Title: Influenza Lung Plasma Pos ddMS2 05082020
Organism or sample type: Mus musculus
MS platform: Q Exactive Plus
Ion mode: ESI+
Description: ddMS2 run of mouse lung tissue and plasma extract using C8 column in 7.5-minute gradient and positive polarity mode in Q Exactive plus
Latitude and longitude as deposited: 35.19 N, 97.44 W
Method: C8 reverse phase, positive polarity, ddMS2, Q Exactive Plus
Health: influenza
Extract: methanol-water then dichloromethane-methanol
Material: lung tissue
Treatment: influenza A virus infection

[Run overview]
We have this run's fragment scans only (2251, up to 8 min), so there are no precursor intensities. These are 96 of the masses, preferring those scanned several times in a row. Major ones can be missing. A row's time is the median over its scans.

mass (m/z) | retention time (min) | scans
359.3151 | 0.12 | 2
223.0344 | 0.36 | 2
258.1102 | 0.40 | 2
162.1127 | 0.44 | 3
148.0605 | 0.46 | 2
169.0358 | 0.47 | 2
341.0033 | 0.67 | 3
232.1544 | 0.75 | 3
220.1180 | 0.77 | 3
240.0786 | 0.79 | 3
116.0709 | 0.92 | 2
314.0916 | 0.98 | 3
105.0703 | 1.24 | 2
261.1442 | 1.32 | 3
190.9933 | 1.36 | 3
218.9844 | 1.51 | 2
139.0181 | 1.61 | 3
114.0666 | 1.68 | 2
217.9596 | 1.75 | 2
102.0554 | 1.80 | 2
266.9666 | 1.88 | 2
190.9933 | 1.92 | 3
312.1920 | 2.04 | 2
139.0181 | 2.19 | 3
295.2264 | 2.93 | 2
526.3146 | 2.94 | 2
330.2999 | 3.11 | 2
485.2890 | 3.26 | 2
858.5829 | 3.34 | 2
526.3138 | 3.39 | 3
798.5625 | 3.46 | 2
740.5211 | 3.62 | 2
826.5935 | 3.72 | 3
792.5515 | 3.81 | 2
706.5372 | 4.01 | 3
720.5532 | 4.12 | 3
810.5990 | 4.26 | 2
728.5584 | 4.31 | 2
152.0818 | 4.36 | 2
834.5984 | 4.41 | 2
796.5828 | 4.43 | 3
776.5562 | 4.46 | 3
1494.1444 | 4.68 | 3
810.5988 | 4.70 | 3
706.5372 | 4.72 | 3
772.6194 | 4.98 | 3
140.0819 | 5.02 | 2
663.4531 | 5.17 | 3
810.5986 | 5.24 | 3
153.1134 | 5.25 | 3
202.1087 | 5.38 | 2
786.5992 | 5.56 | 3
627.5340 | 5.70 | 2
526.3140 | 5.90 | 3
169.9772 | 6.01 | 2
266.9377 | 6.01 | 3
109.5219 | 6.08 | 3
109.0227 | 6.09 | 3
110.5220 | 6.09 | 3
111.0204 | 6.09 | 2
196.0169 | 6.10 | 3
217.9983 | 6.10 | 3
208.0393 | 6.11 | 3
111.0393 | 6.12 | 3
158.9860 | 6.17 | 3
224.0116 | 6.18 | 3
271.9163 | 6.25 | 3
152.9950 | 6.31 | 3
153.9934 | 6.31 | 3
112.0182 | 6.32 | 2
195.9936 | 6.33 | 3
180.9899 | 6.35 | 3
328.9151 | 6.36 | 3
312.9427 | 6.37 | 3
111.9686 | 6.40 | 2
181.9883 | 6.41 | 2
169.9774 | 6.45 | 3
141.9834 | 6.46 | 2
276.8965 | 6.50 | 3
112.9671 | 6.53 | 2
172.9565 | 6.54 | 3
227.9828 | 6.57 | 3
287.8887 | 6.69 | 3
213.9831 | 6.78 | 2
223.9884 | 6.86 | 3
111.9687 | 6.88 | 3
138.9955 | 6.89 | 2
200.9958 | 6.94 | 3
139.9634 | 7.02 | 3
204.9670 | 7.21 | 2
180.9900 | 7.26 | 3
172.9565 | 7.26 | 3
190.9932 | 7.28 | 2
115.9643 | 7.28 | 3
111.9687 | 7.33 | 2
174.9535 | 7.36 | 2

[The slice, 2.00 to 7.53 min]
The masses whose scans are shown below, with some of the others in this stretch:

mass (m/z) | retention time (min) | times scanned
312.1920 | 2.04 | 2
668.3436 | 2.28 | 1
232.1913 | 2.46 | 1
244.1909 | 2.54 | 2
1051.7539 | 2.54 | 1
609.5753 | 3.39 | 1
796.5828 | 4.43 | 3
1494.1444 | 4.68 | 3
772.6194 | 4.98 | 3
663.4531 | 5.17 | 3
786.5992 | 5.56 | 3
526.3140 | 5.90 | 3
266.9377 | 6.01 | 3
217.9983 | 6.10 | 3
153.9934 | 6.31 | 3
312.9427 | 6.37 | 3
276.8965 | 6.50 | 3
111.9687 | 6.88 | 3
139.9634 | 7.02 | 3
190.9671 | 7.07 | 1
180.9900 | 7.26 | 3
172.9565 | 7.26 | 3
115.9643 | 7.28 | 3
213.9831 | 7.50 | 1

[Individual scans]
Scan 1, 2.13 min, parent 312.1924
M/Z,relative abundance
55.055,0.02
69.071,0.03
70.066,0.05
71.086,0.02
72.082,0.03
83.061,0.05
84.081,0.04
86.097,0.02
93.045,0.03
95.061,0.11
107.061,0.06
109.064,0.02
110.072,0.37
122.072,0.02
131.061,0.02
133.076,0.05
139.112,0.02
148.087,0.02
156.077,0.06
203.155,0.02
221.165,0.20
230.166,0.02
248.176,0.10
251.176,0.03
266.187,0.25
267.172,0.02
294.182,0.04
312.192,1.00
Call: Ion C15H26N3O4+, likely [M+H]+ of C15H25N3O4; structure open. Likely class: Carboxylic acids and derivatives.
Fragment ions:
m/z 55.055 C4H7+
m/z 69.071 C5H9+
m/z 70.066 C4H8N+
m/z 71.086 C5H11+
m/z 72.082 C4H10N+
m/z 83.061 C4H7N2+
m/z 84.081 C5H10N+
m/z 86.097 C5H12N+
m/z 93.045 C5H5N2+
m/z 95.061 C5H7N2+
m/z 107.061 C6H7N2+
m/z 110.072 C5H8N3+
m/z 122.072 C6H8N3+ (loss of C9H18O4)
m/z 131.061 C8H7N2+
m/z 133.076 C8H9N2+ (loss of C7H17NO4)
m/z 139.112 C9H15O+ (loss of C6H11N3O3)
m/z 148.087 C8H10N3+ (loss of C7H16O4)
m/z 156.077 C6H10N3O2+ (loss of C9H16O2)
m/z 203.155 C13H19N2+ (loss of C2H7NO4)
m/z 221.165 C13H21N2O+ (loss of C2H5NO3)
m/z 230.166 C14H20N3+
m/z 251.176 C14H23N2O2+ (loss of CH3NO2)
m/z 267.172 C14H23N2O3+ (loss of CH3NO)
m/z 294.182 C15H24N3O3+ (loss of H2O)
m/z 312.192 C15H26N3O4+ precursor
Chance of each structure for C15H25N3O4 [M+H]+:
29% CCCCCC1OC(O)CC1n1cnc(CC(N)C(=O)O)c1
4% O=C(CCCCCCCCO)NC(Cc1cnc[nH]1)C(=O)O (in silico)
67% not listed

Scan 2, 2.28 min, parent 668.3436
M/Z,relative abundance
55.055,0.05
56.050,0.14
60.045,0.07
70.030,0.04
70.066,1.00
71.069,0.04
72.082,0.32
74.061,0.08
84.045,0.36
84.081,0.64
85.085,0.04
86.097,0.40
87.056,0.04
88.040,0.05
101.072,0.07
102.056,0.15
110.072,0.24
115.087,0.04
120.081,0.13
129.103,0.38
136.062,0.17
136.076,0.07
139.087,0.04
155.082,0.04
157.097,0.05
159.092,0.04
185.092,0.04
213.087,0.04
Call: Low-mass fragments fit 136.076 C8H10NO+, 129.103 C6H13N2O+, 120.081 C8H10N+, 110.072 C5H8N3+, 102.056 C4H8NO2+, 101.072 C4H9N2O+, 86.097 C5H12N+, 84.081 C5H10N+, 84.045 C4H6NO+, 74.061 C3H8NO+, 72.082 C4H10N+, 70.066 C4H8N+, 60.045 C2H6NO+, 56.050 C3H6N+, 55.055 C4H7+. Commonly read as 110.072 (histidine immonium), 84.081 (lysine or pipecolate immonium), 84.045 (glutamate or glutamine fragment), though other structures fit. No confident formula. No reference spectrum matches.

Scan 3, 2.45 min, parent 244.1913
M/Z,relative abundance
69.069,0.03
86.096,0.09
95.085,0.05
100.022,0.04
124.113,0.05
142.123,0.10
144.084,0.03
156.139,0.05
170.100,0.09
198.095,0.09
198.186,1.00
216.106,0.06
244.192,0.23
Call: Ion formula probably C13H26NO3+. This ion alone may not settle the call.
Fragment ions:
m/z 124.113 C8H14N+ (loss of C5H12O3)
m/z 142.123 C8H16NO+ (loss of C5H10O2)
m/z 156.139 C9H18NO+ (loss of C4H8O2)
m/z 198.186 C12H24NO+ (loss of CH2O2)
m/z 244.192 C13H26NO3+ precursor

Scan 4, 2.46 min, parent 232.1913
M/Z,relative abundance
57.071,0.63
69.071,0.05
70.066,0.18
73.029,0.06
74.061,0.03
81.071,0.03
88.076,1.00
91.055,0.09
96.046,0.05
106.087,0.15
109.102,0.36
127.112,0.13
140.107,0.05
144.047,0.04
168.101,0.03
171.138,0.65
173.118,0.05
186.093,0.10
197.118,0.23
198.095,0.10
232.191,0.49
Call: [M+H]+ of C12H25NO3; best candidate, uncertain: N,N-bis(2-hydroxyethyl)octanamide, CCCCCCCC(=O)N(CCO)CCO. Likely class: Fatty Acyls.
Fragment ions:
m/z 57.071 C4H9+ (loss of C8H17NO3)
m/z 69.071 C5H9+ (loss of C7H17NO3)
m/z 70.066 C4H8N+ (loss of C8H18O3)
m/z 73.029 C3H5O2+ (loss of C9H21NO)
m/z 88.076 C4H10NO+ (loss of C8H16O2)
m/z 91.055 C7H7+
m/z 96.046 C5H6NO+
m/z 106.087 C4H12NO2+ (loss of C8H14O)
m/z 109.102 C8H13+
m/z 127.112 C8H15O+ (loss of C4H11NO2)
m/z 171.138 C10H19O2+ (loss of C2H7NO)
m/z 173.118 C9H17O3+ (loss of C3H9N)
m/z 232.191 C12H26NO3+ precursor
Chance of each structure for C12H25NO3 [M+H]+:
61% N,N-bis(2-hydroxyethyl)octanamide, CCCCCCCC(=O)N(CCO)CCO
39% not listed

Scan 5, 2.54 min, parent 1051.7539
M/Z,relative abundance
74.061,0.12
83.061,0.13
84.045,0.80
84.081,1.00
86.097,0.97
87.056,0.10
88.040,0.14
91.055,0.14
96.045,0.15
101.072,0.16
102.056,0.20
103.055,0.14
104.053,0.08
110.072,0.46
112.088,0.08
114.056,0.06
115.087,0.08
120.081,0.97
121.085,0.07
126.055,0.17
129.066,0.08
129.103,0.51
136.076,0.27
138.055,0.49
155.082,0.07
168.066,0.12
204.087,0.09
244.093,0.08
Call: Low-mass fragments fit 168.066 C8H10NO3+, 129.066 C5H9N2O2+, 126.055 C6H8NO2+, 120.081 C8H10N+, 115.087 C5H11N2O+, 114.056 C5H8NO2+, 112.088 C5H10N3+, 110.072 C5H8N3+, 103.055 C8H7+, 102.056 C4H8NO2+, 101.072 C4H9N2O+, 96.045 C5H6NO+, 91.055 C7H7+, 88.040 C3H6NO2+, 87.056 C3H7N2O+, 86.097 C5H12N+, 84.081 C5H10N+, 84.045 C4H6NO+, 83.061 C4H7N2+, 74.061 C3H8NO+. Commonly read as 120.081 (phenylalanine immonium), 110.072 (histidine immonium), 84.081 (lysine or pipecolate immonium), though other structures fit. No confident formula. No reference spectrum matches.

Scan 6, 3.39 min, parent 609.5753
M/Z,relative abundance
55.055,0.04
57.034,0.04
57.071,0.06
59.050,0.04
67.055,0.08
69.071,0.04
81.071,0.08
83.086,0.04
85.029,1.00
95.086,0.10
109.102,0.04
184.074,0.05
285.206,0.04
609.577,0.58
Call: Low-mass fragments fit 95.086 C7H11+, 85.029 C4H5O2+, 81.071 C6H9+, 67.055 C5H7+, 57.071 C4H9+. No confident formula. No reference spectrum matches.

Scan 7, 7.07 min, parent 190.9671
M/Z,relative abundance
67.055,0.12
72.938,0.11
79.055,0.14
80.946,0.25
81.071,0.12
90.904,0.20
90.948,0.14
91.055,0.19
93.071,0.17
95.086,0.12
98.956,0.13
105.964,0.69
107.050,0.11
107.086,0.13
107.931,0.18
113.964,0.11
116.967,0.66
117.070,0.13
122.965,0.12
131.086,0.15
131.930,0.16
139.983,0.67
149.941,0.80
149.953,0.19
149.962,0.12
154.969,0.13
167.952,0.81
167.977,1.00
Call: Reads as inorganic or metal-containing ion.

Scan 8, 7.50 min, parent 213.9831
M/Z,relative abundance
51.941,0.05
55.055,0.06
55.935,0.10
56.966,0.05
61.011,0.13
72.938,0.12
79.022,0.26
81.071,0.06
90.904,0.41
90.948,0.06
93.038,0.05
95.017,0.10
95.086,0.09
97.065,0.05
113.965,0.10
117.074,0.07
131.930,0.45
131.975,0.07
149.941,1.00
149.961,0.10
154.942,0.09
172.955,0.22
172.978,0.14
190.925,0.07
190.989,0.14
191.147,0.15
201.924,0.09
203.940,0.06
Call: Reads as inorganic or metal-containing ion.

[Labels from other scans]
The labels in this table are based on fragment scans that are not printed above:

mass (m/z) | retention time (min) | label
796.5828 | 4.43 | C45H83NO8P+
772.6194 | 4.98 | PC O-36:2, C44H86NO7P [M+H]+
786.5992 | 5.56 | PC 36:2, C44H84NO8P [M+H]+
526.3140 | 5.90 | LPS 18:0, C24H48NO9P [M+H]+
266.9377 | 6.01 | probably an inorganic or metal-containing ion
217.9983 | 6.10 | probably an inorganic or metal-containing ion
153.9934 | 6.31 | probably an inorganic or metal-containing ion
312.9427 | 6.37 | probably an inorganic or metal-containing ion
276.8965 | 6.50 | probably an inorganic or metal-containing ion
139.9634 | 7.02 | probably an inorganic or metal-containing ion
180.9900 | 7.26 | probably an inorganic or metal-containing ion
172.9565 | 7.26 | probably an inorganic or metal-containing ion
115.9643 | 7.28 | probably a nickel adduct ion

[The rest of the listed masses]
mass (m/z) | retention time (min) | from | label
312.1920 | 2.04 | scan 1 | probably C15H25N3O4 [M+H]+
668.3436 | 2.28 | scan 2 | unknown
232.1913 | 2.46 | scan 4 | tentatively N,N-bis(2-hydroxyethyl)octanamide, C12H25NO3 [M+H]+, usually a lab contaminant
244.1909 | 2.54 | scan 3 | tentatively C13H26NO3+
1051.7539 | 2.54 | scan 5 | unknown
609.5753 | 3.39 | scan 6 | unknown
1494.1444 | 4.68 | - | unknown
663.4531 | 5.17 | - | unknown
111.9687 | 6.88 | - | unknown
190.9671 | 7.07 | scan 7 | probably an inorganic or metal-containing ion
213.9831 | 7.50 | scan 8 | probably an inorganic or metal-containing ion